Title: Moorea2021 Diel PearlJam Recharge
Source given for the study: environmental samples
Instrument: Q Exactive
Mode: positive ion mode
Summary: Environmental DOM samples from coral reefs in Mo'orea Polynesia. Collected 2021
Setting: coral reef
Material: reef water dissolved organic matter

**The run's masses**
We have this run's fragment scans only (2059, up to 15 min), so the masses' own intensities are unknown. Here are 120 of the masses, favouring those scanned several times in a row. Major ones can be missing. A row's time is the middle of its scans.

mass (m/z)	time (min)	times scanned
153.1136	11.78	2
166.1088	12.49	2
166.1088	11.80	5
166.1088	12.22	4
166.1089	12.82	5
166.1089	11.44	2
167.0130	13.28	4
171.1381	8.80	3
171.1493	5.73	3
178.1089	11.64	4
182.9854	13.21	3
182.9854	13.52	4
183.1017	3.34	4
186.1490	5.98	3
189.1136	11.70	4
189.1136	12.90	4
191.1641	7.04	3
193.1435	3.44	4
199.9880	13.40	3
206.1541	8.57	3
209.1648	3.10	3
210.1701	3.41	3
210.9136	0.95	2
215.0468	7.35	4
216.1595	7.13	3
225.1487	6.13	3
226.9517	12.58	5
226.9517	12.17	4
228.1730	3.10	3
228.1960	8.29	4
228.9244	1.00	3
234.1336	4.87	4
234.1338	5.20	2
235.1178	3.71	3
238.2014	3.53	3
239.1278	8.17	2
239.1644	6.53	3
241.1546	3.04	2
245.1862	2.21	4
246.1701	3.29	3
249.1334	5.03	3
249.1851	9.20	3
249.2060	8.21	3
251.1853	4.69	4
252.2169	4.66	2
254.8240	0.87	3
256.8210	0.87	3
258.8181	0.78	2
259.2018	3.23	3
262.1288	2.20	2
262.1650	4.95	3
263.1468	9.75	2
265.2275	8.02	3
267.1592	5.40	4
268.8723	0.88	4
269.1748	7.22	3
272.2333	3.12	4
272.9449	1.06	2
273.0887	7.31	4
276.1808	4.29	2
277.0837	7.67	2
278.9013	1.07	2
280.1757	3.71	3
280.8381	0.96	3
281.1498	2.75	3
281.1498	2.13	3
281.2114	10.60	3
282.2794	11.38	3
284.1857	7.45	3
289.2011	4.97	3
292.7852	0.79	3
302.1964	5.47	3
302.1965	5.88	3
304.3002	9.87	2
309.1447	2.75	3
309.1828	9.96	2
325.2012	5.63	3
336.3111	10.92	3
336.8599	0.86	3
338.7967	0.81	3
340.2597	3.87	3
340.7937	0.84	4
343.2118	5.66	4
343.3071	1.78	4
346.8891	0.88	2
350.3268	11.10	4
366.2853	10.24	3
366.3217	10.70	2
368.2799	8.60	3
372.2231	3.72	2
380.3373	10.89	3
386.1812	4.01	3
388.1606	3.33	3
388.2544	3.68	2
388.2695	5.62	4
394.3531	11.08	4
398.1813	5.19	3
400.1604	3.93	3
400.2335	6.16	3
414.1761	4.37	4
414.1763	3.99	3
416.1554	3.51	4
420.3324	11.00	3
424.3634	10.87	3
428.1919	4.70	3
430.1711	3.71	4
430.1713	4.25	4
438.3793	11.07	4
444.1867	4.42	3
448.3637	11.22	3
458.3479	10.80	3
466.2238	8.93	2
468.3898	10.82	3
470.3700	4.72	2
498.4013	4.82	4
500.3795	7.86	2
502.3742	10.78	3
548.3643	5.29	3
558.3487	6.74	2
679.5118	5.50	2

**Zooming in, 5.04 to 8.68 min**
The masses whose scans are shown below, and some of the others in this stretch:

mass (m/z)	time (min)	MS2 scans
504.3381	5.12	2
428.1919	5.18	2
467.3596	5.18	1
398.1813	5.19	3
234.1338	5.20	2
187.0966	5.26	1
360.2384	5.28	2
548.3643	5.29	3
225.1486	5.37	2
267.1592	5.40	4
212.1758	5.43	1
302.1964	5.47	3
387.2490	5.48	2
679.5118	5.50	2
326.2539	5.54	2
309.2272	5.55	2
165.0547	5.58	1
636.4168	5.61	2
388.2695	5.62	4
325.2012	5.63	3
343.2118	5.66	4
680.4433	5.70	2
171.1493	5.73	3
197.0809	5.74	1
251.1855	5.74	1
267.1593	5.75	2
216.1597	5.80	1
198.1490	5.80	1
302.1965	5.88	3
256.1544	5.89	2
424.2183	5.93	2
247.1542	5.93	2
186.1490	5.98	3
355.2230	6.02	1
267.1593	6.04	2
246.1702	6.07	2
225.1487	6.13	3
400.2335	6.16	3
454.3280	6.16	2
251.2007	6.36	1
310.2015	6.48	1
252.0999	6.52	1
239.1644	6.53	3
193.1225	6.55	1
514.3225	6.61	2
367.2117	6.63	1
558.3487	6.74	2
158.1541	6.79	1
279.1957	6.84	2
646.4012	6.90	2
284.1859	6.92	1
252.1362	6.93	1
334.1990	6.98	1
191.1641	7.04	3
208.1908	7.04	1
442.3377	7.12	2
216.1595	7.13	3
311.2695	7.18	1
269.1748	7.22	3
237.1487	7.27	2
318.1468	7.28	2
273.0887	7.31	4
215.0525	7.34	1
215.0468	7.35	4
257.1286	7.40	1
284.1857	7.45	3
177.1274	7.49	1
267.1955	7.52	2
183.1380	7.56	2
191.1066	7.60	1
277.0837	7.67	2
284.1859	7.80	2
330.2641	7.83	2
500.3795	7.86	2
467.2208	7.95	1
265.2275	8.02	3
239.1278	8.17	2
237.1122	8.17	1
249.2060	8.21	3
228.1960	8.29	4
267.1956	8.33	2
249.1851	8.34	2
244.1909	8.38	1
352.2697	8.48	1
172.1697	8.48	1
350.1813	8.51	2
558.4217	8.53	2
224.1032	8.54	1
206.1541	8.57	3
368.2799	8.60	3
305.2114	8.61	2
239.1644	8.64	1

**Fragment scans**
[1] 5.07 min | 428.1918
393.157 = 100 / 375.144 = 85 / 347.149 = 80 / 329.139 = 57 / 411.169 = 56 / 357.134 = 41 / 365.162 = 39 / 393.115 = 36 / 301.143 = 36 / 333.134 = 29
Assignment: Likely formula C20H26O9 ([M+NH4]+, ion C20H30NO9+).
Peak formulas, by exact mass:
301.143 C18H21O4+
329.139 C19H21O5+
333.134 C18H21O6+
347.149 C19H23O6+
357.134 C20H21O6+
375.144 C20H23O7+ (2 H2O + NH3 lost)

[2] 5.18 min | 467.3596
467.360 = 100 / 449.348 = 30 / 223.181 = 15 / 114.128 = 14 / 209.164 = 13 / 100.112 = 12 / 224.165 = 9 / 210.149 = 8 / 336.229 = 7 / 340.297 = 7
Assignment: Likely formula C25H46N4O4 ([M+H]+, ion C25H47N4O4+).
Peak formulas, by exact mass:
100.112 C6H14N+
114.128 C7H16N+
209.164 C12H21N2O+
210.149 C12H20NO2+
223.181 C13H23N2O+
224.165 C13H22NO2+
336.229 C18H30N3O3+ (C7H17NO lost)
340.297 C19H38N3O2+ (C6H9NO2 lost)
449.348 C25H45N4O3+ (H2O lost)
467.360 C25H47N4O4+ precursor

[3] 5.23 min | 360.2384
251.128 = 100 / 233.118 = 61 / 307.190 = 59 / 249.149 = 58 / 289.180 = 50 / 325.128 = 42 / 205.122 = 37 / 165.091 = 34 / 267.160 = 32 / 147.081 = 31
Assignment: Likely formula C18H30O6 ([M+NH4]+, ion C18H34NO6+).
Peak formulas, by exact mass:
147.081 C10H11O+
165.091 C10H13O2+
249.149 C15H21O3+
267.160 C15H23O4+
289.180 C18H25O3+
307.190 C18H27O4+ (2 H2O + NH3 lost)

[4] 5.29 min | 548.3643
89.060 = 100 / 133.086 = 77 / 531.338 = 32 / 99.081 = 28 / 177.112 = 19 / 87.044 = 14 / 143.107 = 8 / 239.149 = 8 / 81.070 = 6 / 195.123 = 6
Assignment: Level 3: related to the [M+NH4]+ ion of dodecaethylene glycol, OCCOCCOCCOCCOCCOCCOCCOCCOCCOCCOCCOCCO, with -O (-15.9949 Da). 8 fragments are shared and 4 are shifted. Formula C24H50O12, [M+NH4]+. The scaffold is a hypothesis.
Peak formulas, by exact mass:
87.044 C4H7O2+
89.060 C4H9O2+
133.086 C6H13O3+
177.112 C8H17O4+
531.338 C24H51O12+ (NH3 lost)

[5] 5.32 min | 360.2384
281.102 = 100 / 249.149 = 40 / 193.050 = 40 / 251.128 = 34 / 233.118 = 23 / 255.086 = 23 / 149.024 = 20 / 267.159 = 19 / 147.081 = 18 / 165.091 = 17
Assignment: Reads as calcium adduct ion (CaC13H37N4O3Na+).

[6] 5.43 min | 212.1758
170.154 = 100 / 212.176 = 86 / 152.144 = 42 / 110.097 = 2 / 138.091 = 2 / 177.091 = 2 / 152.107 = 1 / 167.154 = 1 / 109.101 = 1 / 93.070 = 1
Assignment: Likely formula C11H21N3O ([M+H]+, ion C11H22N3O+).
Peak formulas, by exact mass:
152.144 C10H18N+ (CH4N2O lost)
170.154 C10H20NO+ (CH2N2 lost)
212.176 C11H22N3O+ precursor

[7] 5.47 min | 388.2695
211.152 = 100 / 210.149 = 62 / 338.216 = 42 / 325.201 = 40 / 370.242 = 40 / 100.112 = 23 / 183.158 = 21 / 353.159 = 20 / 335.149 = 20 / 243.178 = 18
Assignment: Ion formula probably C20H38NO6+. This scan alone may not settle the call. Some main peaks are unassigned, so the spectrum may be mixed.

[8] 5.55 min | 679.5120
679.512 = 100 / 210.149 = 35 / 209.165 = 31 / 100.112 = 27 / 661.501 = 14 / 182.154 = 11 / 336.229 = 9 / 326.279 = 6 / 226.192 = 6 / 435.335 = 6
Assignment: [M+H]+ of C36H66N6O6; a weak lead is O=C1CCCCC(=O)NCCCCCCNC(=O)CCCCC(=O)NCCCCCCNC(=O)CCCCC(=O)NCCCCCCN1 or something close to it. Likely class: Lactams.
Chance of each structure for C36H66N6O6 [M+H]+:
35% O=C1CCCCC(=O)NCCCCCCNC(=O)CCCCC(=O)NCCCCCCNC(=O)CCCCC(=O)NCCCCCCN1
65% other
Peak formulas, by exact mass:
100.112 C6H14N+
182.154 C11H20NO+
209.165 C12H21N2O+
210.149 C12H20NO2+
226.192 C12H24N3O+
336.229 C18H30N3O3+
435.335 C26H45NO4+•
661.501 C36H65N6O5+ (H2O lost)
679.512 C36H67N6O6+ precursor

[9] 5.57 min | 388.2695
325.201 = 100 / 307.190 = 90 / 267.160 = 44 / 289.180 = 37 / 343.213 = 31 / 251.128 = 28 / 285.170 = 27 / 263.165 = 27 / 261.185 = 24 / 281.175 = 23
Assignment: Ion formula probably C20H38NO6+.
Peak formulas, by exact mass:
261.185 C17H25O2+
285.170 C15H25O5+ (C5H13NO lost)
289.180 C18H25O3+
307.190 C18H27O4+
325.201 C18H29O5+
343.213 C18H31O6+ (C2H7N lost)

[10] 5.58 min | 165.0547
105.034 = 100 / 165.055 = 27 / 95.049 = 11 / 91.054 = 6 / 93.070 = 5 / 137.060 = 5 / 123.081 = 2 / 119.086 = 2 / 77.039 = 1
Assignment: Ion formula C9H9O3+; adduct and structure open.
Peak formulas, by exact mass:
91.054 C7H7+ (C2H2O3 lost)
93.070 C7H9+ (C2O3 lost)
95.049 C6H7O+ (C3H2O2 lost)
105.034 C7H5O+ (C2H4O2 lost)
137.060 C8H9O2+ (CO lost)
165.055 C9H9O3+ precursor

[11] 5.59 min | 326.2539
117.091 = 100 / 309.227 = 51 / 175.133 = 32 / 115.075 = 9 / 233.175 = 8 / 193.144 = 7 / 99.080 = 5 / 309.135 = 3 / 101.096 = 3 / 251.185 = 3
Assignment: [M+NH4]+ of C15H32O6; a weak lead is PPG (5), CC(O)COC(C)COC(C)COC(C)COC(C)CO or something close to it. Likely class: Organooxygen compounds.
Chance of each structure for C15H32O6 [M+NH4]+:
33% PPG (5), CC(O)COC(C)COC(C)COC(C)COC(C)CO
22% OCCCOCCCOCCCOCCCOCCCO
6% CC(O)COCC(C)OCC(C)OCC(C)OCC(C)O (in silico)
4% CC(O)COC(C)COCC(C)OCC(C)OCC(C)O
3% CC(O)COCC(C)OC(C)COCC(C)OC(C)CO
32% other
Peak formulas, by exact mass:
99.080 C6H11O+
115.075 C6H11O2+
117.091 C6H13O2+
175.133 C9H19O3+
193.144 C9H21O4+ (C6H15NO2 lost)
233.175 C12H25O4+
309.227 C15H33O6+ (NH3 lost)

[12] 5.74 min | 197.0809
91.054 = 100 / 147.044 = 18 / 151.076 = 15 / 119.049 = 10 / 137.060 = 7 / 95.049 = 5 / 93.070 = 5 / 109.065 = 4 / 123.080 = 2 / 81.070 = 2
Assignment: Likely formula C10H12O4 ([M+H]+, ion C10H13O4+).
Peak formulas, by exact mass:
91.054 C7H7+ (C3H6O4 lost)
93.070 C7H9+ (C3H4O4 lost)
95.049 C6H7O+ (C4H6O3 lost)
109.065 C7H9O+ (C3H4O3 lost)
119.049 C8H7O+ (C2H6O3 lost)
137.060 C8H9O2+ (C2H4O2 lost)
147.044 C9H7O2+
151.076 C9H11O2+ (CH2O2 lost)

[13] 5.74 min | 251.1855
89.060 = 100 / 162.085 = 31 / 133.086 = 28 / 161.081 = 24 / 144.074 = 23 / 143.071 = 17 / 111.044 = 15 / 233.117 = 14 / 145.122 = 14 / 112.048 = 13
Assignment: Likely formula C12H26O5 ([M+H]+, ion C12H27O5+). Likely class: Organooxygen compounds.
Chance of each structure for C12H26O5 [M+H]+:
50% Tetraethyleneglycol monobutyl ether, CCCCOCCOCCOCCOCCO
50% other
Peak formulas, by exact mass:
89.060 C4H9O2+ (C8H18O3 lost)
111.044 C6H7O2+
133.086 C6H13O3+ (C6H14O2 lost)
145.122 C8H17O2+ (C4H10O3 lost)

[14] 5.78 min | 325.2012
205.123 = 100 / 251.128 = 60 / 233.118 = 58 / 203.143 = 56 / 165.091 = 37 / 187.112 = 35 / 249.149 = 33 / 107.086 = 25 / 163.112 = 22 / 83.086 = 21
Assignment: Ion formula C18H29O5+; adduct and structure open.
Peak formulas, by exact mass:
83.086 C6H11+
107.086 C8H11+
163.112 C11H15O+ (C7H14O4 lost)
165.091 C10H13O2+ (C8H16O3 lost)
203.143 C14H19O+ (C4H10O4 lost)
205.123 C13H17O2+ (C5H12O3 lost)
249.149 C15H21O3+ (C3H8O2 lost)
251.128 C14H19O4+ (C4H10O lost)

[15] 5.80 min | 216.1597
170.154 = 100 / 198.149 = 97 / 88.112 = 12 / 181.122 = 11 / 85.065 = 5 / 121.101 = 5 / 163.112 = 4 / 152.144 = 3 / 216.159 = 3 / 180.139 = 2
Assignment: Likely formula C11H21NO3 ([M+H]+, ion C11H22NO3+). Likely class: Fatty Acyls.
Chance of each structure for C11H21NO3 [M+H]+:
39% 6-oxo-6-(pentylamino)hexanoic acid, CCCCCNC(=O)CCCCC(=O)O
19% 6-(3-methylbutylamino)-6-oxohexanoic acid, CC(C)CCNC(=O)CCCCC(=O)O
9% 6-(2-methylbutylamino)-6-oxohexanoic acid, CCC(C)CNC(=O)CCCCC(=O)O
33% other
Peak formulas, by exact mass:
85.065 C5H9O+ (C6H13NO2 lost)
88.112 C5H14N+ (C6H8O3 lost)
121.101 C9H13+
170.154 C10H20NO+ (CH2O2 lost)
181.122 C11H17O2+ (H2O + NH3 lost)
198.149 C11H20NO2+ (H2O lost)
216.159 C11H22NO3+ precursor

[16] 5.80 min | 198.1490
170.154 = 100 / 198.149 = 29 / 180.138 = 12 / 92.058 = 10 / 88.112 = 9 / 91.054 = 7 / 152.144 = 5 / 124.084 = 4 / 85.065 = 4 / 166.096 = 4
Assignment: Comes out with scan 15, and the two masses fit one molecule, C11H21NO3, as [M+H]+ there and [M+H-H2O]+ here. So this ion is probably C11H20NO2+.
Peak formulas, by exact mass:
85.065 C5H9O+ (C6H11NO lost)
88.112 C5H14N+ (C6H6O2 lost)
91.054 C7H7+
152.144 C10H18N+ (CH2O2 lost)
170.154 C10H20NO+ (CO lost)
180.138 C11H18NO+ (H2O lost)
198.149 C11H20NO2+ precursor

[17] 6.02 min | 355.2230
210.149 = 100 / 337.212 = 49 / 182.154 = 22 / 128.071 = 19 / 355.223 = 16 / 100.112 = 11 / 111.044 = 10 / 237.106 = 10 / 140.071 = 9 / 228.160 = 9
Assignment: Ion formula C18H31N2O5+; adduct and structure open.
Chance of each structure for C18H32N2O6 [M+H-H2O]+:
18% O=C(O)CCCCC(=O)NCCCCCCNC(=O)CCCCC(=O)O
82% other
Peak formulas, by exact mass:
100.112 C6H14N+
111.044 C6H7O2+
128.071 C6H10NO2+
140.071 C7H10NO2+
182.154 C11H20NO+ (C7H11NO4 lost)
210.149 C12H20NO2+ (C6H11NO3 lost)
228.160 C12H22NO3+ (C6H9NO2 lost)
337.212 C18H29N2O4+ (H2O lost)
355.223 C18H31N2O5+ precursor

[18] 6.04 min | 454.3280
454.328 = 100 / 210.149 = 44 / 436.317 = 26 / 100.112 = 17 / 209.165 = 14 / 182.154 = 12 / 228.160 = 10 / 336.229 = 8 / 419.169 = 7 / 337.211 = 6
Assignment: Likely formula C24H43N3O5 ([M+H]+, ion C24H44N3O5+).
Peak formulas, by exact mass:
100.112 C6H14N+
182.154 C11H20NO+
209.165 C12H21N2O+
210.149 C12H20NO2+
228.160 C12H22NO3+
336.229 C18H30N3O3+ (C6H14O2 lost)
436.317 C24H42N3O4+ (H2O lost)
454.328 C24H44N3O5+ precursor

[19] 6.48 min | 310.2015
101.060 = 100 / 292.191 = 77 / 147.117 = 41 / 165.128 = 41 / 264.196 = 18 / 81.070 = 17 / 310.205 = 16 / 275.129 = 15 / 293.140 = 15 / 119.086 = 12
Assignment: Ion formula C17H28NO4+; adduct and structure open.
Peak formulas, by exact mass:
81.070 C6H9+
101.060 C5H9O2+
119.086 C9H11+ (C8H17NO4 lost)
147.117 C11H15+ (C6H13NO4 lost)
165.128 C11H17O+ (C6H11NO3 lost)
264.196 C16H26NO2+ (CH2O2 lost)
292.191 C17H26NO3+ (H2O lost)
310.205 C17H28NO4+ precursor

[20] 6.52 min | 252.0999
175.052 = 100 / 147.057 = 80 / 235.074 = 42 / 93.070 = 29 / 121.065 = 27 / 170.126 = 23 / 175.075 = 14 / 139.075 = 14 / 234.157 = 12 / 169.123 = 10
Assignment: Likely formula C10H15ClO4 ([M+NH4]+, ion C10H19ClNO4+).
Peak formulas, by exact mass:
93.070 C7H9+
121.065 C8H9O+
139.075 C8H11O2+
147.057 C7H12ClO+ (C3H7NO3 lost)
169.123 C10H17O2+ (H2ClNO2 lost)
175.052 C8H12ClO2+ (C2H7NO2 lost)
235.074 C10H16ClO4+ (NH3 lost)

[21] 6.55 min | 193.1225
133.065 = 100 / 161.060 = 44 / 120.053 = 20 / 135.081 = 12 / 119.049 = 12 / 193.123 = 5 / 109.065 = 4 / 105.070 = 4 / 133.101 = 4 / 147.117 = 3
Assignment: Ion formula C12H17O2+; adduct and structure open.
Peak formulas, by exact mass:
109.065 C7H9O+ (C5H8O lost)
119.049 C8H7O+ (C4H10O lost)
133.065 C9H9O+ (C3H8O lost)
135.081 C9H11O+ (C3H6O lost)
193.123 C12H17O2+ precursor

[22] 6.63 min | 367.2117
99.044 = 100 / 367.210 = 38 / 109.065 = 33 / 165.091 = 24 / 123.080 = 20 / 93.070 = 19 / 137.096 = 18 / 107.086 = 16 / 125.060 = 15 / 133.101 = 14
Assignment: Ion formula C20H31O6+; adduct and structure open.
Peak formulas, by exact mass:
93.070 C7H9+
99.044 C5H7O2+
107.086 C8H11+
109.065 C7H9O+
123.080 C8H11O+
125.060 C7H9O2+
133.101 C10H13+
137.096 C9H13O+
165.091 C10H13O2+
367.210 C20H31O6+ precursor

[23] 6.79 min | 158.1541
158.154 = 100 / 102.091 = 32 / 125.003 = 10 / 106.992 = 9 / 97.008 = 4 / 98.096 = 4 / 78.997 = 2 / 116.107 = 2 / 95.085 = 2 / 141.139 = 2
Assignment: Ion formula C9H20NO+; adduct and structure open.
Peak formulas, by exact mass:
95.085 C7H11+
98.096 C6H12N+ (C3H8O lost)
102.091 C5H12NO+ (C4H8 lost)
116.107 C6H14NO+ (C3H6 lost)
158.154 C9H20NO+ precursor

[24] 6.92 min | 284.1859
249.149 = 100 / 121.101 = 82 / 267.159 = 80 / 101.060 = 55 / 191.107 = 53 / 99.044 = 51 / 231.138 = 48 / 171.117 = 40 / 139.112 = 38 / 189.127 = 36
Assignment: Likely formula C15H22O4 ([M+NH4]+, ion C15H26NO4+).
Peak formulas, by exact mass:
99.044 C5H7O2+ (C10H19NO2 lost)
101.060 C5H9O2+ (C10H17NO2 lost)
121.101 C9H13+ (C6H13NO4 lost)
139.112 C9H15O+ (C6H11NO3 lost)
171.117 C13H15+
189.127 C13H17O+
191.107 C12H15O2+
231.138 C15H19O2+ (2 H2O + NH3 lost)
249.149 C15H21O3+ (H2O + NH3 lost)
267.159 C15H23O4+ (NH3 lost)

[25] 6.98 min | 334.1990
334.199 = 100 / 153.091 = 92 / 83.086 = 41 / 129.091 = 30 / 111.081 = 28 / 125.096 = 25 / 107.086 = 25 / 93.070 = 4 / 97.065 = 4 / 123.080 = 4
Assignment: Ion formula C17H29NNaO4+; adduct and structure open. This ion alone may not settle the call.
Peak formulas, by exact mass:
83.086 C6H11+
93.070 C7H9+
97.065 C6H9O+
107.086 C8H11+
111.081 C7H11O+
123.080 C8H11O+
125.096 C8H13O+
129.091 C7H13O2+
153.091 C9H13O2+ (C8H16NNaO2 lost)
334.199 C17H29NNaO4+ precursor

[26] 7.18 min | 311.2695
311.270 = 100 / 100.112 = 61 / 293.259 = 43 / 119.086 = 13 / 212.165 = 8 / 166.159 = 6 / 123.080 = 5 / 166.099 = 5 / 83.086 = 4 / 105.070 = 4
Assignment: Ion formula C18H35N2O2+; adduct and structure open.
Peak formulas, by exact mass:
83.086 C6H11+
100.112 C6H14N+
105.070 C8H9+
119.086 C9H11+
123.080 C8H11O+ (C10H24N2O lost)
166.159 C11H20N+ (C7H15NO2 lost)
212.165 C12H22NO2+ (C6H13N lost)
293.259 C18H33N2O+ (H2O lost)
311.270 C18H35N2O2+ precursor

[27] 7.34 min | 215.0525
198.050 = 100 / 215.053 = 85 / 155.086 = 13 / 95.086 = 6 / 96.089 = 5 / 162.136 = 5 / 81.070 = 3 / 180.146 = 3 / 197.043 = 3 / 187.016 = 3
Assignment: Likely formula C13H10OS ([M+H]+, ion C13H11OS+).
Chance of each structure for C13H10OS [M+H]+:
22% 9H-thioxanthene 10-oxide, O=S1c2ccccc2Cc2ccccc21
4% 1-methyldibenzothiophene 5-oxide, Cc1cccc2c1-c1ccccc1S2=O
74% other
Peak formulas, by exact mass:
155.086 C12H11+ (COS lost)
198.050 C13H10S+•
215.053 C13H11OS+ precursor

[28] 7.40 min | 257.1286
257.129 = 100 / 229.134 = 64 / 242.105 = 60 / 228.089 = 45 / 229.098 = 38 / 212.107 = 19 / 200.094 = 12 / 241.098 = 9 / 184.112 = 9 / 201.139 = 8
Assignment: Ion formula C15H17N2O2+; adduct and structure open.
Peak formulas, by exact mass:
184.112 C13H14N+ (C2H3NO2 lost)
200.094 C12H12N2O+•
201.139 C13H17N2+ (C2O2 lost)
212.107 C14H14NO+ (CH3NO lost)
228.089 C13H12N2O2+•
229.098 C13H13N2O2+ (C2H4 lost)
229.134 C14H17N2O+ (CO lost)
241.098 C14H13N2O2+ (CH4 lost)
242.105 C14H14N2O2+•
257.129 C15H17N2O2+ precursor

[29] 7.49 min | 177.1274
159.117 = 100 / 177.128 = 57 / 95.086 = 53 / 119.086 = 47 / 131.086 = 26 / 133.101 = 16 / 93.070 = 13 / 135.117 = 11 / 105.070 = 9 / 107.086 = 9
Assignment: Ion formula C12H17O+; adduct and structure open.
Peak formulas, by exact mass:
93.070 C7H9+ (C5H8O lost)
95.086 C7H11+ (C5H6O lost)
105.070 C8H9+ (C4H8O lost)
107.086 C8H11+ (C4H6O lost)
119.086 C9H11+ (C3H6O lost)
131.086 C10H11+ (C2H6O lost)
133.101 C10H13+ (C2H4O lost)
135.117 C10H15+ (C2H2O lost)
159.117 C12H15+ (H2O lost)
177.128 C12H17O+ precursor

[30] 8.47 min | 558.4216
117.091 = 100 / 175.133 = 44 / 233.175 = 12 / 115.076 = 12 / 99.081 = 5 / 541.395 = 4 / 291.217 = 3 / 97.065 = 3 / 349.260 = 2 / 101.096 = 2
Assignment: Tentatively PPG (9), CC(O)COC(C)COC(C)COC(C)COC(C)COC(C)COC(C)COC(C)COC(C)CO (C27H56O10, [M+NH4]+). Likely class: Organooxygen compounds.
Chance of each structure for C27H56O10 [M+NH4]+:
67% PPG (9), CC(O)COC(C)COC(C)COC(C)COC(C)COC(C)COC(C)COC(C)COC(C)CO
33% other
Peak formulas, by exact mass:
99.081 C6H11O+
115.076 C6H11O2+
117.091 C6H13O2+
175.133 C9H19O3+
233.175 C12H25O4+
541.395 C27H57O10+ (NH3 lost)

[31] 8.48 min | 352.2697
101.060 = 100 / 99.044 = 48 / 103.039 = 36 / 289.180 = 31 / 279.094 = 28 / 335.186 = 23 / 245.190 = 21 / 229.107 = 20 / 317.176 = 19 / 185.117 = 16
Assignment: Formula candidates: C17H38NO6+, score 0.44. Fragments with one fitting formula: 103.039 C4H7O3+, 101.060 C5H9O2+, 99.044 C5H7O2+.

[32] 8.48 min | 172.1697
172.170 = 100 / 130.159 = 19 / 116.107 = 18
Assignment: Likely formula C10H21NO ([M+H]+, ion C10H22NO+). Likely class: Carboxylic acids and derivatives.
Chance of each structure for C10H21NO [M+H]+:
39% N,N-Dibutylacetamide, CCCCN(CCCC)C(C)=O
61% other
Peak formulas, by exact mass:
116.107 C6H14NO+ (C4H8 lost)
130.159 C8H20N+ (C2H2O lost)
172.170 C10H22NO+ precursor

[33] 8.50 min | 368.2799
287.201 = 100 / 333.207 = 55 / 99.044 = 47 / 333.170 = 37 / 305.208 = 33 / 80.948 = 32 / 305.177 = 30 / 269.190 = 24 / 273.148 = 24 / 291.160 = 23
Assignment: Ion formula probably C21H38NO4+.

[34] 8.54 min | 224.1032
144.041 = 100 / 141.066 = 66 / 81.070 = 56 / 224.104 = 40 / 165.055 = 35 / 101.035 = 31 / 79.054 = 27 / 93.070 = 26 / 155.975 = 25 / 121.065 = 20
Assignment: Likely formula C10H13N3O3 ([M+H]+, ion C10H14N3O3+).
Peak formulas, by exact mass:
79.054 C6H7+ (C4H7N3O3 lost)
81.070 C6H9+ (C4H5N3O3 lost)
93.070 C7H9+ (C3H5N3O3 lost)
101.035 C3H5N2O2+ (C7H9NO lost)
121.065 C8H9O+ (C2H5N3O2 lost)
141.066 C6H9N2O2+ (C4H5NO lost)
144.041 C4H6N3O3+ (C6H8 lost)
165.055 C9H9O3+ (CH5N3 lost)
224.104 C10H14N3O3+ precursor

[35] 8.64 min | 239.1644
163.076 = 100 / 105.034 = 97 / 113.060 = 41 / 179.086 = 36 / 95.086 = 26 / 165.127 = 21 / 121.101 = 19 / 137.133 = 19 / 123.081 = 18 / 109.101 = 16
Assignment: Ion formula C14H23O3+; adduct and structure open.
Peak formulas, by exact mass:
95.086 C7H11+ (C7H12O3 lost)
105.034 C7H5O+
109.101 C8H13+ (C6H10O3 lost)
113.060 C6H9O2+ (C8H14O lost)
121.101 C9H13+ (C5H10O3 lost)
123.081 C8H11O+ (C6H12O2 lost)
137.133 C10H17+ (C4H6O3 lost)
165.127 C11H17O+ (C3H6O2 lost)

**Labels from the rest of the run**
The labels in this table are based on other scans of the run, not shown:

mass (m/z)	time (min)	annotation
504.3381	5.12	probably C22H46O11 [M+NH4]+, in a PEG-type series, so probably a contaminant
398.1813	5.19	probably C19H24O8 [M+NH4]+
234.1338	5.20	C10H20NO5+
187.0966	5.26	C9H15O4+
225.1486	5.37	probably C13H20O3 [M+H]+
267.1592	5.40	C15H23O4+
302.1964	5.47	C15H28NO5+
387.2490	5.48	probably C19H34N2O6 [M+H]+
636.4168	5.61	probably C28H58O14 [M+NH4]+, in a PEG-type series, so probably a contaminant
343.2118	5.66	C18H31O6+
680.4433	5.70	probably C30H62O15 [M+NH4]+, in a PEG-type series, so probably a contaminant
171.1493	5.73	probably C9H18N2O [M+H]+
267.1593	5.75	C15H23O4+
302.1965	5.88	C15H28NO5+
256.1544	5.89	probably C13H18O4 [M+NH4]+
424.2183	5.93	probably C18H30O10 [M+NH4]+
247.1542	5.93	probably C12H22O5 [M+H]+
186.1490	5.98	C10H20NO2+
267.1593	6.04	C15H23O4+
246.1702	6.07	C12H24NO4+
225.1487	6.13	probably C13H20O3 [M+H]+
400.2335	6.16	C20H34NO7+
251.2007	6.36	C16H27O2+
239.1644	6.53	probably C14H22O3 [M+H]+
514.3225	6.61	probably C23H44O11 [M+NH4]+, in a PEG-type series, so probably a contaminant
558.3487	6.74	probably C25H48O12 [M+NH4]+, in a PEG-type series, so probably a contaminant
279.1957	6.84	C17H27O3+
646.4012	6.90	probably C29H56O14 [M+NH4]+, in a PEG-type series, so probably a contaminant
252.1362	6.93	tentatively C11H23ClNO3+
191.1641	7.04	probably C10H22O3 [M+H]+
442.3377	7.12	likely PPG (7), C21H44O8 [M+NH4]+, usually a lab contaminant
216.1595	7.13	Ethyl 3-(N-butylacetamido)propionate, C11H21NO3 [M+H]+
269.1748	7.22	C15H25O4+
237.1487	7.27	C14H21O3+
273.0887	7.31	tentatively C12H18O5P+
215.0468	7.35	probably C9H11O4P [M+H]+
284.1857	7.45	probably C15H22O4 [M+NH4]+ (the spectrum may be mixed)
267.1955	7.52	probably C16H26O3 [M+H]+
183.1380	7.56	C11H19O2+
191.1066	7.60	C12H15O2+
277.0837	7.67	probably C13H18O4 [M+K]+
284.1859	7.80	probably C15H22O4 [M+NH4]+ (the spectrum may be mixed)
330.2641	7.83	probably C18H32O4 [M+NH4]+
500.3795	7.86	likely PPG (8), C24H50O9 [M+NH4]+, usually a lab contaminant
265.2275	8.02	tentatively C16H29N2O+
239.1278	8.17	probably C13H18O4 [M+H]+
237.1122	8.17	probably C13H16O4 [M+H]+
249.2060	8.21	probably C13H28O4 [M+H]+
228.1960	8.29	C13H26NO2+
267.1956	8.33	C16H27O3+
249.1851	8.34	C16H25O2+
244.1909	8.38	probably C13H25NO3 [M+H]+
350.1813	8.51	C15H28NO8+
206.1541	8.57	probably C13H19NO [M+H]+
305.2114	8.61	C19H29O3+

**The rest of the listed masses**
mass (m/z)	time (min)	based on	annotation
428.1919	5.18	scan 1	probably C20H26O9 [M+NH4]+
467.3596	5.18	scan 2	probably C25H46N4O4 [M+H]+
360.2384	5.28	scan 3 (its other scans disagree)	probably C18H30O6 [M+NH4]+
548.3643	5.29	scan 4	probably C24H50O12 [M+NH4]+, in a PEG-type series, so probably a contaminant
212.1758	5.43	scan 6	probably C11H21N3O [M+H]+
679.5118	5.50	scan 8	tentatively O=C1CCCCC(=O)NCCCCCCNC(=O)CCCCC(=O)NCCCCCCNC(=O)CCCCC(=O)NCCCCCCN1 or an isomer, C36H66N6O6 [M+H]+, usually a lab contaminant
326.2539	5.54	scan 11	tentatively PPG (5) or an isomer, C15H32O6 [M+NH4]+, usually a lab contaminant
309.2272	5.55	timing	probably [M+H]+ of the molecule that gives 326.2539 (tentatively PPG (5) or an isomer), usually a lab contaminant
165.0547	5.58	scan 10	C9H9O3+
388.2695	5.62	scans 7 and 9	tentatively C20H38NO6+ (the spectrum may be mixed)
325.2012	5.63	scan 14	C18H29O5+
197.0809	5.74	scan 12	probably C10H12O4 [M+H]+
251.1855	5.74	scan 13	probably C12H26O5 [M+H]+
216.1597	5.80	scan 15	probably C11H21NO3 [M+H]+
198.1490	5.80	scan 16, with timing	probably [M+H-H2O]+ of the molecule that gives 216.1597 (C11H21NO3)
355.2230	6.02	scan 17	C18H31N2O5+
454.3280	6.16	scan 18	probably C24H43N3O5 [M+H]+
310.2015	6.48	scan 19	C17H28NO4+
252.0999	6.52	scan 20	probably C10H15ClO4 [M+NH4]+
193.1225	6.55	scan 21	C12H17O2+
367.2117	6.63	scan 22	C20H31O6+
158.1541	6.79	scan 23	C9H20NO+
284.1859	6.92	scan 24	probably C15H22O4 [M+NH4]+
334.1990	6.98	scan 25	probably C17H29NNaO4+
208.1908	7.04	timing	probably [M+NH4]+ of the molecule that gives 191.1641 (C10H22O3)
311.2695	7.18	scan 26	C18H35N2O2+
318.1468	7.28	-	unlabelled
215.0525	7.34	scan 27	probably C13H10OS [M+H]+
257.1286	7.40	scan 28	C15H17N2O2+
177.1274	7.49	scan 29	C12H17O+
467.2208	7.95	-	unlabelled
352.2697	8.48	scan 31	unlabelled
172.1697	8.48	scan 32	probably C10H21NO [M+H]+
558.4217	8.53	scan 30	tentatively PPG (9), C27H56O10 [M+NH4]+, usually a lab contaminant
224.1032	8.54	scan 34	probably C10H13N3O3 [M+H]+
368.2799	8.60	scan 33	tentatively C21H38NO4+
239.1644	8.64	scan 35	C14H23O3+

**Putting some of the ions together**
- At 5.54 min, 2 masses probably come from one molecule, tentatively PPG (5) or an isomer (C15H32O6), usually a lab contaminant: 326.2539 [M+NH4]+ and 309.2272 [M+H]+.
- At 5.80 min, 2 masses probably come from one molecule, C11H21NO3: 216.1597 [M+H]+ and 198.1490 [M+H-H2O]+.
- At 7.04 min, 2 masses probably come from one molecule, C10H22O3: 191.1641 [M+H]+ and 208.1908 [M+NH4]+.